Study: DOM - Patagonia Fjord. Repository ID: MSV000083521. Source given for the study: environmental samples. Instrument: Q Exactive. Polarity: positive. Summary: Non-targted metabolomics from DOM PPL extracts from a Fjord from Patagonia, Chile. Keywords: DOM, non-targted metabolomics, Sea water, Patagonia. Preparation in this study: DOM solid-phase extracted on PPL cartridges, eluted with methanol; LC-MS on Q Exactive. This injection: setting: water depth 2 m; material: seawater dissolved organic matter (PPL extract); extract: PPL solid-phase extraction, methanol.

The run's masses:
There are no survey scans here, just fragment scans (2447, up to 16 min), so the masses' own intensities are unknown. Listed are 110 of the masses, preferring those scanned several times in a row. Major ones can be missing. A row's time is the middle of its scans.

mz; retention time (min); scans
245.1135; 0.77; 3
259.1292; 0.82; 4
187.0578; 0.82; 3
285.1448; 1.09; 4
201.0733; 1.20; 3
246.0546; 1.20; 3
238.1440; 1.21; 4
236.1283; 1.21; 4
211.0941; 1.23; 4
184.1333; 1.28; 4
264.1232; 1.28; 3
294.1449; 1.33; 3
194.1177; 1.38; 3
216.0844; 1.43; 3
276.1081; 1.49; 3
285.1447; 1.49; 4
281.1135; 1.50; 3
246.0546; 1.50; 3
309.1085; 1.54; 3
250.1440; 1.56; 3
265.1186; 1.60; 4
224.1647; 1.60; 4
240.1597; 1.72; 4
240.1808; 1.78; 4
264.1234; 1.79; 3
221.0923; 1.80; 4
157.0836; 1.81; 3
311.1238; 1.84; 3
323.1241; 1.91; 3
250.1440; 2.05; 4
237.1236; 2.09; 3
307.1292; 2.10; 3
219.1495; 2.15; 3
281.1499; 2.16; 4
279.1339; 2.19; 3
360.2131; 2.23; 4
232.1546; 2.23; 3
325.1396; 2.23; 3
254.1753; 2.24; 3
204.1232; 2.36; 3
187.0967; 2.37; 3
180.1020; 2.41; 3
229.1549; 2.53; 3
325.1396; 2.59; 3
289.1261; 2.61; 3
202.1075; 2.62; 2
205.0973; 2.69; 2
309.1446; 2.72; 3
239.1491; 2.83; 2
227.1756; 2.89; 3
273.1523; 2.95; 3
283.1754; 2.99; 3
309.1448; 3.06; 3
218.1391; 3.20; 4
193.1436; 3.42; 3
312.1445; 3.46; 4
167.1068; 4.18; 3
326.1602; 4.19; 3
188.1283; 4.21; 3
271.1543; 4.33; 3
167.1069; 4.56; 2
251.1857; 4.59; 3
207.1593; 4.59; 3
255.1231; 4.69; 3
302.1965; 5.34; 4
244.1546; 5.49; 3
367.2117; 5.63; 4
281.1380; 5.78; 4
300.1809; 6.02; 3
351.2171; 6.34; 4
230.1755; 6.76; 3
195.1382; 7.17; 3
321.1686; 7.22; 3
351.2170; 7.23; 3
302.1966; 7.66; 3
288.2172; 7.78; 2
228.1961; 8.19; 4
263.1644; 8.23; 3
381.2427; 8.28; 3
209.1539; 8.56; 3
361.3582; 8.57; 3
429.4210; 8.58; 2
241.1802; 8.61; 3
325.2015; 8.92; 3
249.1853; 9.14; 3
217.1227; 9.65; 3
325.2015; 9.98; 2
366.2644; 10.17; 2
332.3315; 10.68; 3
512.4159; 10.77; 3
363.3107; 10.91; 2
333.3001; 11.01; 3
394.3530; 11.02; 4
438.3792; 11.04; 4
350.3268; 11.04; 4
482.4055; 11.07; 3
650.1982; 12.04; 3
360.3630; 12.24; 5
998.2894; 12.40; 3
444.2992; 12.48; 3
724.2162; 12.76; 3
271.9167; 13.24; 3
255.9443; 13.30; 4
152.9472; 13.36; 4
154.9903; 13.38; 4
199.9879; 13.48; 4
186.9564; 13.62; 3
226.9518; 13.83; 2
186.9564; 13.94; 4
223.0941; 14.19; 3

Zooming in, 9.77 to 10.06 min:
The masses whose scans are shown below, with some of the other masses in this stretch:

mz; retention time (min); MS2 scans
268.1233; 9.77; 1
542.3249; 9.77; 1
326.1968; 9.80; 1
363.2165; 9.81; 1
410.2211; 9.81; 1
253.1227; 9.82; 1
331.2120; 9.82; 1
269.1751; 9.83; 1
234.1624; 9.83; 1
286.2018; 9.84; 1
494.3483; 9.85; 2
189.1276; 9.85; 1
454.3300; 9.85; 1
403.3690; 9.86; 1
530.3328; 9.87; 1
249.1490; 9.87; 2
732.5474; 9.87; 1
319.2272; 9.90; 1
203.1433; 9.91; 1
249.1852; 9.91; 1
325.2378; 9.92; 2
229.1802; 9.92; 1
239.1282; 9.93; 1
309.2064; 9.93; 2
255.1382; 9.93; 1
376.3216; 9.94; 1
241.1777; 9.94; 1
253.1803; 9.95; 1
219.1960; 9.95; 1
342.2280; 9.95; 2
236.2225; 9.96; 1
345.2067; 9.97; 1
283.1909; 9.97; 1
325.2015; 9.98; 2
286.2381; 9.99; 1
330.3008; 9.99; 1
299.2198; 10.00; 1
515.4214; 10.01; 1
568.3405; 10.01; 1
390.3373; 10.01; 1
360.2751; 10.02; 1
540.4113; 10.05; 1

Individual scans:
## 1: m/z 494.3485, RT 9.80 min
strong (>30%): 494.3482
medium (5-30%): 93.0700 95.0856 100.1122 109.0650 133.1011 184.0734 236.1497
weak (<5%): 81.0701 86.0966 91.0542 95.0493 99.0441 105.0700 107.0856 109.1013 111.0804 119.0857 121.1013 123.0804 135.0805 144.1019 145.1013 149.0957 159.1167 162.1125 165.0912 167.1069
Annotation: LDGTS 18:4, C28H47NO6, [M+H]+; lyso-DGTS or lyso-DGTA betaine lipid by its class-specific fragments.
Annotated peaks: 81.0701 C6H9+; 91.0542 C7H7+; 93.0700 C7H9+; 95.0493 C6H7O+; 95.0856 C7H11+; 99.0441 C5H7O2+; 100.1122 C6H14N+; 105.0700 C8H9+; 107.0856 C8H11+; 109.0650 C7H9O+; 109.1013 C8H13+; 111.0804 C7H11O+; 119.0857 C9H11+; 135.0805 C9H11O+; 144.1019 C7H14NO2+; 145.1013 C11H13+; 149.0957 C10H13O+; 159.1167 C12H15+; 162.1125 C7H16NO3+; 165.0912 C10H13O2+; 167.1069 C10H15O2+; 236.1497 C10H22NO5+; 494.3482 C28H48NO6+ (precursor)

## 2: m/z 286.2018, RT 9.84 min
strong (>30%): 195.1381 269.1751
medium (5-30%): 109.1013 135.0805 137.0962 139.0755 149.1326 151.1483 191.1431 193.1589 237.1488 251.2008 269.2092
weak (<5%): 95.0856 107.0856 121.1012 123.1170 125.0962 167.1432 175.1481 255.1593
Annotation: Ion formula C15H28NO4+; adduct and structure open. (p = 1.00).
Annotated peaks: 95.0856 C7H11+; 109.1013 C8H13+; 135.0805 C9H11O+; 137.0962 C9H13O+; 139.0755 C8H11O2+; 149.1326 C11H17+; 151.1483 C11H19+; 167.1432 C11H19O+; 175.1481 C13H19+; 191.1431 C13H19O+; 193.1589 C13H21O+; 195.1381 C12H19O2+; 237.1488 C14H21O3+; 269.1751 C15H25O4+

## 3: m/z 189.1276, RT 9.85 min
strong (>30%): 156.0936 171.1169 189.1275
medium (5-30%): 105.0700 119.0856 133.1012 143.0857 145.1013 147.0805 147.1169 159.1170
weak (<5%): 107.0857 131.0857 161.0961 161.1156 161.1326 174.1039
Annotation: Ion formula C13H17O+; adduct and structure open. (p = 1.00).
Annotated peaks: 105.0700 C8H9+; 119.0856 C9H11+; 131.0857 C10H11+; 143.0857 C11H11+; 145.1013 C11H13+; 147.0805 C10H11O+; 147.1169 C11H15+; 156.0936 C12H12+•; 159.1170 C12H15+; 161.0961 C11H13O+; 161.1326 C12H17+; 171.1169 C13H15+; 189.1275 C13H17O+ (precursor)

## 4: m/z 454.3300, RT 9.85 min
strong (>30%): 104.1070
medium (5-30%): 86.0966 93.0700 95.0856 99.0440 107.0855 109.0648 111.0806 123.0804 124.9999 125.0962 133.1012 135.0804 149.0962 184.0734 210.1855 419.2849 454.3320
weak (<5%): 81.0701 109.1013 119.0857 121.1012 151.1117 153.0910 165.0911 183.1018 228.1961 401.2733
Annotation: Likely formula C22H48NO6P ([M+H]+, ion C22H49NO6P+). (p = 0.93). Likely class: Glycerophospholipids.
Annotated peaks: 81.0701 C6H9+; 86.0966 C5H12N+; 93.0700 C7H9+; 95.0856 C7H11+; 99.0440 C5H7O2+; 104.1070 C5H14NO+; 107.0855 C8H11+; 109.0648 C7H9O+; 109.1013 C8H13+; 111.0806 C7H11O+; 119.0857 C9H11+; 124.9999 C2H6O4P+; 125.0962 C8H13O+; 135.0804 C9H11O+; 149.0962 C10H13O+; 153.0910 C9H13O2+; 183.1018 C10H15O3+; 184.0734 C5H15NO4P+; 210.1855 C13H24NO+; 228.1961 C13H26NO2+; 454.3320 C22H49NO6P+ (precursor)

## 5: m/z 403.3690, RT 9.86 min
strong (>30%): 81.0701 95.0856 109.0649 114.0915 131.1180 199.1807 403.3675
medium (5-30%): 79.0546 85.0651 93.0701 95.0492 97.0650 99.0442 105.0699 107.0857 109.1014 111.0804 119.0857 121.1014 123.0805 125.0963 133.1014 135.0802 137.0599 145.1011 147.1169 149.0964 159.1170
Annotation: Best ion formula, uncertain: C26H47N2O+. (p = 0.87).
Structure candidates for C26H46N2O [M+H]+, most likely first: Cyclovirobuxine D, CNC(C)C1C(O)CC2(C)C3CCC4C(C)(C)C(NC)CCC45CC35CCC12C (0.32); none of these (0.68)
Annotated peaks: 79.0546 C6H7+; 81.0701 C6H9+; 85.0651 C5H9O+; 93.0701 C7H9+; 95.0492 C6H7O+; 95.0856 C7H11+; 97.0650 C6H9O+; 105.0699 C8H9+; 107.0857 C8H11+; 109.0649 C7H9O+; 109.1014 C8H13+; 111.0804 C7H11O+; 114.0915 C6H12NO+; 119.0857 C9H11+; 125.0963 C8H13O+; 131.1180 C6H15N2O+; 135.0802 C9H11O+; 145.1011 C11H13+; 147.1169 C11H15+; 149.0964 C10H13O+; 159.1170 C12H15+; 199.1807 C11H23N2O+; 403.3675 C26H47N2O+ (precursor)

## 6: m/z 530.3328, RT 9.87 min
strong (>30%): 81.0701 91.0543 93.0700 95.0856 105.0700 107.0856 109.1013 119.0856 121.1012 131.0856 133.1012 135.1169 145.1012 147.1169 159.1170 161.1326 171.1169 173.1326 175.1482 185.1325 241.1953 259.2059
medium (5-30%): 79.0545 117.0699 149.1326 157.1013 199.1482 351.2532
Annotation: Likely formula C27H44O9 ([M+NH4]+, ion C27H48NO9+). (p = 0.97).
Annotated peaks: 79.0545 C6H7+; 81.0701 C6H9+; 91.0543 C7H7+; 93.0700 C7H9+; 95.0856 C7H11+; 105.0700 C8H9+; 107.0856 C8H11+; 109.1013 C8H13+; 117.0699 C9H9+; 119.0856 C9H11+; 131.0856 C10H11+; 135.1169 C10H15+; 145.1012 C11H13+; 147.1169 C11H15+; 149.1326 C11H17+; 157.1013 C12H13+; 159.1170 C12H15+; 161.1326 C12H17+; 171.1169 C13H15+; 173.1326 C13H17+; 175.1482 C13H19+; 185.1325 C14H17+; 199.1482 C15H19+; 241.1953 C18H25+; 259.2059 C18H27O+; 351.2532 C21H35O4+

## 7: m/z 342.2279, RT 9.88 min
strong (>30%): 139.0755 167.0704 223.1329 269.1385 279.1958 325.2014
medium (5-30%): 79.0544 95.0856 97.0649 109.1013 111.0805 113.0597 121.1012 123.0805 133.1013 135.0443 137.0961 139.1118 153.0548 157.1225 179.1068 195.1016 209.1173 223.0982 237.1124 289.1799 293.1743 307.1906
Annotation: Likely formula C18H28O5 ([M+NH4]+, ion C18H32NO5+). (p = 0.93).
Annotated peaks: 79.0544 C6H7+; 95.0856 C7H11+; 97.0649 C6H9O+; 109.1013 C8H13+; 111.0805 C7H11O+; 113.0597 C6H9O2+; 135.0443 C8H7O2+; 137.0961 C9H13O+; 139.0755 C8H11O2+; 139.1118 C9H15O+; 153.0548 C8H9O3+; 157.1225 C9H17O2+; 167.0704 C9H11O3+; 179.1068 C11H15O2+; 195.1016 C11H15O3+; 209.1173 C12H17O3+; 223.1329 C13H19O3+; 269.1385 C14H21O5+; 279.1958 C17H27O3+; 289.1799 C18H25O3+; 293.1743 C17H25O4+; 307.1906 C18H27O4+; 325.2014 C18H29O5+

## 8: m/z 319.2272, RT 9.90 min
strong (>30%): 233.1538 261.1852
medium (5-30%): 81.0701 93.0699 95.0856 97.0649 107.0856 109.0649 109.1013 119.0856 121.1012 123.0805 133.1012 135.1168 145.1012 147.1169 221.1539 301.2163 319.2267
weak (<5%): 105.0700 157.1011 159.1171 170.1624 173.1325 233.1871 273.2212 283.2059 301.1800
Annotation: Ion formula C20H31O3+; adduct and structure open. (p = 1.00).
Annotated peaks: 81.0701 C6H9+; 93.0699 C7H9+; 95.0856 C7H11+; 97.0649 C6H9O+; 105.0700 C8H9+; 107.0856 C8H11+; 109.0649 C7H9O+; 109.1013 C8H13+; 119.0856 C9H11+; 135.1168 C10H15+; 145.1012 C11H13+; 147.1169 C11H15+; 159.1171 C12H15+; 173.1325 C13H17+; 221.1539 C14H21O2+; 233.1538 C15H21O2+; 261.1852 C17H25O2+; 273.2212 C19H29O+; 283.2059 C20H27O+; 301.2163 C20H29O2+; 319.2267 C20H31O3+ (precursor)

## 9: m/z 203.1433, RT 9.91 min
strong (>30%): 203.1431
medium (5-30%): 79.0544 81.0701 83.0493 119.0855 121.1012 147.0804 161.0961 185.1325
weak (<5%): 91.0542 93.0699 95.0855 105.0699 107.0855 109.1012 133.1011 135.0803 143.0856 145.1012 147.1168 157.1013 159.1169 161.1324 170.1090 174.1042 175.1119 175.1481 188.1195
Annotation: Ion formula C14H19O+; adduct and structure open. (p = 1.00).
Annotated peaks: 79.0544 C6H7+; 81.0701 C6H9+; 83.0493 C5H7O+; 91.0542 C7H7+; 93.0699 C7H9+; 95.0855 C7H11+; 105.0699 C8H9+; 107.0855 C8H11+; 109.1012 C8H13+; 119.0855 C9H11+; 135.0803 C9H11O+; 143.0856 C11H11+; 145.1012 C11H13+; 147.0804 C10H11O+; 147.1168 C11H15+; 157.1013 C12H13+; 161.0961 C11H13O+; 161.1324 C12H17+; 170.1090 C13H14+•; 175.1119 C12H15O+; 175.1481 C13H19+; 185.1325 C14H17+; 203.1431 C14H19O+ (precursor)

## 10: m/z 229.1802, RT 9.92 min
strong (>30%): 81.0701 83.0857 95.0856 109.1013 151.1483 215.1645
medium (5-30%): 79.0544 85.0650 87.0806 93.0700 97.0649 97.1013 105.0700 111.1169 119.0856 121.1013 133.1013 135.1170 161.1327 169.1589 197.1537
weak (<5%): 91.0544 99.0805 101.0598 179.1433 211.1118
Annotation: Likely formula C13H24O3 ([M+H]+, ion C13H25O3+). (p = 0.99). Likely class: Fatty Acyls.
Annotated peaks: 79.0544 C6H7+; 81.0701 C6H9+; 83.0857 C6H11+; 85.0650 C5H9O+; 87.0806 C5H11O+; 93.0700 C7H9+; 95.0856 C7H11+; 97.0649 C6H9O+; 97.1013 C7H13+; 101.0598 C5H9O2+; 105.0700 C8H9+; 109.1013 C8H13+; 111.1169 C8H15+; 119.0856 C9H11+; 135.1170 C10H15+; 151.1483 C11H19+; 161.1327 C12H17+; 169.1589 C11H21O+; 197.1537 C12H21O2+; 215.1645 C12H23O3+

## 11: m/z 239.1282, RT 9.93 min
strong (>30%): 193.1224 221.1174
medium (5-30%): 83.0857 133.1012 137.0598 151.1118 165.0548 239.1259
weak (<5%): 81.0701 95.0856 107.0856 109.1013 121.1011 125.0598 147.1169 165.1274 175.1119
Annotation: Likely formula C13H18O4 ([M+H]+, ion C13H19O4+). (p = 0.96).
Annotated peaks: 83.0857 C6H11+; 95.0856 C7H11+; 125.0598 C7H9O2+; 137.0598 C8H9O2+; 147.1169 C11H15+; 151.1118 C10H15O+; 165.0548 C9H9O3+; 165.1274 C11H17O+; 175.1119 C12H15O+; 193.1224 C12H17O2+; 221.1174 C13H17O3+; 239.1259 C13H19O4+ (precursor)

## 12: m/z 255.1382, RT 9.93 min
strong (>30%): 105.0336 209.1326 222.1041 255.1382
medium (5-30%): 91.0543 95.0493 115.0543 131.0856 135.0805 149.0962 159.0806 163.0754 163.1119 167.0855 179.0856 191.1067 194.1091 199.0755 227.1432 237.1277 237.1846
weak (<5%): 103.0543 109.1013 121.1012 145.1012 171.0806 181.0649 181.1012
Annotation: Ion formula C17H19O2+; adduct and structure open. (p = 1.00).
Annotated peaks: 91.0543 C7H7+; 95.0493 C6H7O+; 105.0336 C7H5O+; 115.0543 C9H7+; 131.0856 C10H11+; 135.0805 C9H11O+; 145.1012 C11H13+; 149.0962 C10H13O+; 159.0806 C11H11O+; 163.0754 C10H11O2+; 163.1119 C11H15O+; 167.0855 C13H11+; 171.0806 C12H11O+; 179.0856 C14H11+; 181.1012 C14H13+; 191.1067 C12H15O2+; 194.1091 C15H14+•; 199.0755 C13H11O2+; 209.1326 C16H17+; 222.1041 C16H14O+•; 227.1432 C16H19O+; 237.1277 C17H17O+; 255.1382 C17H19O2+ (precursor)

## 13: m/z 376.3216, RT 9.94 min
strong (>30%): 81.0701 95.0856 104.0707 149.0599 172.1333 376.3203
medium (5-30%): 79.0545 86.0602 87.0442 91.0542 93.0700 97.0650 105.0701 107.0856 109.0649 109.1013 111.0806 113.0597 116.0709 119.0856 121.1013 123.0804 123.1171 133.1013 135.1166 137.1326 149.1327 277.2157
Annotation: Ion formula C24H42NO2+; adduct and structure open. (p = 0.99).
Annotated peaks: 79.0545 C6H7+; 81.0701 C6H9+; 86.0602 C4H8NO+; 87.0442 C4H7O2+; 91.0542 C7H7+; 93.0700 C7H9+; 95.0856 C7H11+; 97.0650 C6H9O+; 104.0707 C4H10NO2+; 105.0701 C8H9+; 107.0856 C8H11+; 109.0649 C7H9O+; 109.1013 C8H13+; 111.0806 C7H11O+; 113.0597 C6H9O2+; 116.0709 C5H10NO2+; 119.0856 C9H11+; 123.1171 C9H15+; 135.1166 C10H15+; 137.1326 C10H17+; 149.0599 C9H9O2+; 149.1327 C11H17+; 172.1333 C9H18NO2+; 277.2157 C18H29O2+; 376.3203 C24H42NO2+ (precursor)

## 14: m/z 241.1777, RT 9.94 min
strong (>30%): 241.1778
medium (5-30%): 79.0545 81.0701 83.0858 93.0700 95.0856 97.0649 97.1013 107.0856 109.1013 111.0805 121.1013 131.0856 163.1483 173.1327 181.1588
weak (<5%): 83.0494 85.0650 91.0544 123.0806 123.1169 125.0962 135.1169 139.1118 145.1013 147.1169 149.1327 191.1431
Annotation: Likely formula C12H26O3 ([M+Na]+, ion C12H26NaO3+). Another ion of the same compound would help confirm this. (p = 0.87).
Annotated peaks: 79.0545 C6H7+; 81.0701 C6H9+; 83.0494 C5H7O+; 83.0858 C6H11+; 85.0650 C5H9O+; 93.0700 C7H9+; 95.0856 C7H11+; 97.0649 C6H9O+; 97.1013 C7H13+; 107.0856 C8H11+; 109.1013 C8H13+; 111.0805 C7H11O+; 123.1169 C9H15+; 125.0962 C8H13O+; 135.1169 C10H15+; 139.1118 C9H15O+; 149.1327 C11H17+; 163.1483 C12H19+; 181.1588 C12H21O+; 241.1778 C12H26NaO3+ (precursor)

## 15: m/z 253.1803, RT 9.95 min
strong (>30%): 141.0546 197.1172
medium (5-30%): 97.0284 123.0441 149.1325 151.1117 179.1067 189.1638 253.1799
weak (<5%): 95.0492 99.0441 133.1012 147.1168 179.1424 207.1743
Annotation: Likely formula C15H24O3 ([M+H]+, ion C15H25O3+). (p = 0.95).
Annotated peaks: 97.0284 C5H5O2+; 123.0441 C7H7O2+; 141.0546 C7H9O3+; 149.1325 C11H17+; 151.1117 C10H15O+; 179.1067 C11H15O2+; 189.1638 C14H21+; 197.1172 C11H17O3+; 253.1799 C15H25O3+ (precursor)

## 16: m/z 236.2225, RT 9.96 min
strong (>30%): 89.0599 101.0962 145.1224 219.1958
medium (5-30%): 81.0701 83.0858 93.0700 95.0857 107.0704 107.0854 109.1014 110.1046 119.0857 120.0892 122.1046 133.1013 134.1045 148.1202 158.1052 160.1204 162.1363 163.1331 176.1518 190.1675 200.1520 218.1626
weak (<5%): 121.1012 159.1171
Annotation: Appears at about the same time as scan 14, and the two masses fit one molecule, C12H26O3, as [M+Na]+ there and [M+NH4]+ here. So this ion is probably C12H30NO3+.
Structure candidates for C12H26O3 [M+NH4]+, most likely first: 1-[2-(2-butoxyethoxy)ethoxy]butane, CCCCOCCOCCOCCCC (0.50); none of these (0.50)
Annotated peaks: 81.0701 C6H9+; 83.0858 C6H11+; 93.0700 C7H9+; 95.0857 C7H11+; 101.0962 C6H13O+; 107.0704 C4H11O3+; 107.0854 C8H11+; 109.1014 C8H13+; 163.1331 C8H19O3+; 219.1958 C12H27O3+

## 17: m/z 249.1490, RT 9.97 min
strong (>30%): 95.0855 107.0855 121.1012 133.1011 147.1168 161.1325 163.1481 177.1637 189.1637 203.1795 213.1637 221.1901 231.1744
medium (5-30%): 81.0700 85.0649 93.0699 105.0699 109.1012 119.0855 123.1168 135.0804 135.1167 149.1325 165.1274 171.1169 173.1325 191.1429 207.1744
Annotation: Ion formula C15H21O3+; adduct and structure open. (p = 0.94).
Annotated peaks: 81.0700 C6H9+; 85.0649 C5H9O+; 93.0699 C7H9+; 95.0855 C7H11+; 105.0699 C8H9+; 107.0855 C8H11+; 109.1012 C8H13+; 119.0855 C9H11+; 123.1168 C9H15+; 135.0804 C9H11O+; 135.1167 C10H15+; 147.1168 C11H15+; 149.1325 C11H17+; 161.1325 C12H17+; 163.1481 C12H19+; 165.1274 C11H17O+; 171.1169 C13H15+; 173.1325 C13H17+; 177.1637 C13H21+; 191.1429 C13H19O+

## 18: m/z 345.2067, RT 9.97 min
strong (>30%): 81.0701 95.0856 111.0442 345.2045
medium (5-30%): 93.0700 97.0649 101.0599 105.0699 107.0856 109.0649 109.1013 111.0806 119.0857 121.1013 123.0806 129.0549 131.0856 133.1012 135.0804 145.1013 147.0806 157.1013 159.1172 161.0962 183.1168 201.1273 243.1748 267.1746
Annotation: Ion formula C21H29O4+; adduct and structure open. (p = 0.98).
Annotated peaks: 81.0701 C6H9+; 93.0700 C7H9+; 95.0856 C7H11+; 97.0649 C6H9O+; 101.0599 C5H9O2+; 105.0699 C8H9+; 107.0856 C8H11+; 109.0649 C7H9O+; 109.1013 C8H13+; 111.0442 C6H7O2+; 111.0806 C7H11O+; 119.0857 C9H11+; 129.0549 C6H9O3+; 131.0856 C10H11+; 135.0804 C9H11O+; 145.1013 C11H13+; 147.0806 C10H11O+; 157.1013 C12H13+; 159.1172 C12H15+; 161.0962 C11H13O+; 183.1168 C14H15+; 201.1273 C14H17O+; 243.1748 C17H23O+; 267.1746 C19H23O+; 345.2045 C21H29O4+ (precursor)

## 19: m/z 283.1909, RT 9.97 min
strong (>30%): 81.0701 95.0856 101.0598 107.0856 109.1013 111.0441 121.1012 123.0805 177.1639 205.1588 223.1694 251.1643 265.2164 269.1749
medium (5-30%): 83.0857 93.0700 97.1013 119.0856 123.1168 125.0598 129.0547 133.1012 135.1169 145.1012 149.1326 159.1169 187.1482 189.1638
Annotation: Likely formula C16H26O4 ([M+H]+, ion C16H27O4+). (p = 0.93).
Annotated peaks: 81.0701 C6H9+; 83.0857 C6H11+; 93.0700 C7H9+; 95.0856 C7H11+; 97.1013 C7H13+; 101.0598 C5H9O2+; 107.0856 C8H11+; 109.1013 C8H13+; 111.0441 C6H7O2+; 119.0856 C9H11+; 123.1168 C9H15+; 125.0598 C7H9O2+; 129.0547 C6H9O3+; 135.1169 C10H15+; 145.1012 C11H13+; 149.1326 C11H17+; 177.1639 C13H21+; 187.1482 C14H19+; 189.1638 C14H21+; 205.1588 C14H21O+; 223.1694 C14H23O2+; 251.1643 C15H23O3+; 269.1749 C15H25O4+

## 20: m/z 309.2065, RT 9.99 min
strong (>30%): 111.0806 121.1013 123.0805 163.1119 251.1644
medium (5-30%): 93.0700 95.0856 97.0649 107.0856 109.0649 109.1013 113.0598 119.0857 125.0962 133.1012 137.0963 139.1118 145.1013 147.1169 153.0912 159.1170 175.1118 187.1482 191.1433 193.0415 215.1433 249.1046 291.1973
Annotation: Ion formula C18H29O4+; adduct and structure open. (p = 0.98).
Annotated peaks: 93.0700 C7H9+; 95.0856 C7H11+; 97.0649 C6H9O+; 107.0856 C8H11+; 109.0649 C7H9O+; 109.1013 C8H13+; 111.0806 C7H11O+; 113.0598 C6H9O2+; 119.0857 C9H11+; 125.0962 C8H13O+; 137.0963 C9H13O+; 139.1118 C9H15O+; 145.1013 C11H13+; 147.1169 C11H15+; 153.0912 C9H13O2+; 159.1170 C12H15+; 163.1119 C11H15O+; 175.1118 C12H15O+; 187.1482 C14H19+; 191.1433 C13H19O+; 215.1433 C15H19O+; 251.1644 C15H23O3+

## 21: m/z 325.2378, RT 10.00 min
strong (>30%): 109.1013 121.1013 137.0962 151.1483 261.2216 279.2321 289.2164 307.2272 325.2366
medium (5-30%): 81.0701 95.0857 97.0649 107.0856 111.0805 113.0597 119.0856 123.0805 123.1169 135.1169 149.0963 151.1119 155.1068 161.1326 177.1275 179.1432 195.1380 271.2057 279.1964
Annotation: Likely formula C19H32O4 ([M+H]+, ion C19H33O4+). (p = 0.89).
Annotated peaks: 81.0701 C6H9+; 95.0857 C7H11+; 97.0649 C6H9O+; 107.0856 C8H11+; 109.1013 C8H13+; 111.0805 C7H11O+; 113.0597 C6H9O2+; 119.0856 C9H11+; 123.1169 C9H15+; 135.1169 C10H15+; 137.0962 C9H13O+; 149.0963 C10H13O+; 151.1119 C10H15O+; 151.1483 C11H19+; 155.1068 C9H15O2+; 161.1326 C12H17+; 177.1275 C12H17O+; 179.1432 C12H19O+; 195.1380 C12H19O2+; 261.2216 C18H29O+; 271.2057 C19H27O+; 279.1964 C17H27O3+; 279.2321 C18H31O2+; 289.2164 C19H29O2+; 307.2272 C19H31O3+; 325.2366 C19H33O4+ (precursor)

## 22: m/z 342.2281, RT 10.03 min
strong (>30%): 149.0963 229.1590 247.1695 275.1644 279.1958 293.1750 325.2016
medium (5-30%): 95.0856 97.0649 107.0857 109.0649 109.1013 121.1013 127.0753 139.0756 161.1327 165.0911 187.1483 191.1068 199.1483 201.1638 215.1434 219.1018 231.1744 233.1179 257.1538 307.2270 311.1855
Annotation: Ion formula C18H32NO5+; adduct and structure open. (p = 1.00).
Annotated peaks: 95.0856 C7H11+; 97.0649 C6H9O+; 107.0857 C8H11+; 109.0649 C7H9O+; 109.1013 C8H13+; 127.0753 C7H11O2+; 139.0756 C8H11O2+; 149.0963 C10H13O+; 161.1327 C12H17+; 165.0911 C10H13O2+; 187.1483 C14H19+; 199.1483 C15H19+; 201.1638 C15H21+; 215.1434 C15H19O+; 229.1590 C16H21O+; 231.1744 C16H23O+; 247.1695 C16H23O2+; 257.1538 C17H21O2+; 275.1644 C17H23O3+; 279.1958 C17H27O3+; 293.1750 C17H25O4+; 311.1855 C17H27O5+; 325.2016 C18H29O5+

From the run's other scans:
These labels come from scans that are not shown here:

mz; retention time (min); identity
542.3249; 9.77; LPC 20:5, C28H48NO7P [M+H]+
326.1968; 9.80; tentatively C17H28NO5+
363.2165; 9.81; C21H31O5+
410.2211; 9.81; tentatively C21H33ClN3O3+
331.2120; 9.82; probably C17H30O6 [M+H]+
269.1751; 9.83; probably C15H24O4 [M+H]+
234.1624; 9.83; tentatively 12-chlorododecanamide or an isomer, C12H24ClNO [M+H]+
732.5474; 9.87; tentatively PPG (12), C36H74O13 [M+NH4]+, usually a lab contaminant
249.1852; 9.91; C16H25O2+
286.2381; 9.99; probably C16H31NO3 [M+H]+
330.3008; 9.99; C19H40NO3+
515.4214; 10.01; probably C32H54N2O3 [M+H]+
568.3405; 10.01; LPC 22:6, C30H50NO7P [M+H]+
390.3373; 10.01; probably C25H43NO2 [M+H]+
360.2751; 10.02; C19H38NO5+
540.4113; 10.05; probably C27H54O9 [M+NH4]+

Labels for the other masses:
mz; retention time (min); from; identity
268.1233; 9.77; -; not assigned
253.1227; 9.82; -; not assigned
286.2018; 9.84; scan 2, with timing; probably [M+NH4]+ of the molecule that gives 269.1751 (C15H24O4)
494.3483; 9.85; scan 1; LDGTS 18:4, C28H47NO6 [M+H]+
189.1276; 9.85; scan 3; C13H17O+
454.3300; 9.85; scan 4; probably C22H48NO6P [M+H]+
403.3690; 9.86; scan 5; tentatively C26H47N2O+
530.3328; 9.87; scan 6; probably C27H44O9 [M+NH4]+
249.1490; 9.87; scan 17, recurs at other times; C15H21O3+ (perhaps background, or a peak's tail)
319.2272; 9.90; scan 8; C20H31O3+
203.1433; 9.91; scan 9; C14H19O+
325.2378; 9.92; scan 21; probably C19H32O4 [M+H]+
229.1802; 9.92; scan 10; probably C13H24O3 [M+H]+
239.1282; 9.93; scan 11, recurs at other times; probably C13H18O4 [M+H]+ (perhaps background, or a peak's tail)
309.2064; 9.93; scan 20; C18H29O4+
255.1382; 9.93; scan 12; C17H19O2+
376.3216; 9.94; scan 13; C24H42NO2+
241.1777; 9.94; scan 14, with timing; probably [M+Na]+ of the molecule that gives 236.2225 (C12H26O3)
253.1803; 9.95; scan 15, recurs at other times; probably C15H24O3 [M+H]+ (perhaps background, or a peak's tail)
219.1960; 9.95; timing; probably [M+H]+ of the molecule that gives 236.2225 (C12H26O3)
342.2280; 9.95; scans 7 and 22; probably C18H28O5 [M+NH4]+
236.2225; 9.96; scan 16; probably C12H26O3 [M+NH4]+
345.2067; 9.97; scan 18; C21H29O4+
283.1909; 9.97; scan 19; probably C16H26O4 [M+H]+
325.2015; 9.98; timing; probably [M+H]+ of the molecule that gives 342.2280 (C18H28O5)
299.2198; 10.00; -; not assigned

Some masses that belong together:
- At 9.83 min, 2 masses probably come from one molecule, C15H24O4: 269.1751 [M+H]+ and 286.2018 [M+NH4]+.
- At 9.95 min, 2 masses probably come from one molecule, C18H28O5: 342.2280 [M+NH4]+ and 325.2015 [M+H]+.
- At 9.96 min, 3 masses probably come from one molecule, C12H26O3: 236.2225 [M+NH4]+, 219.1960 [M+H]+ and 241.1777 [M+Na]+.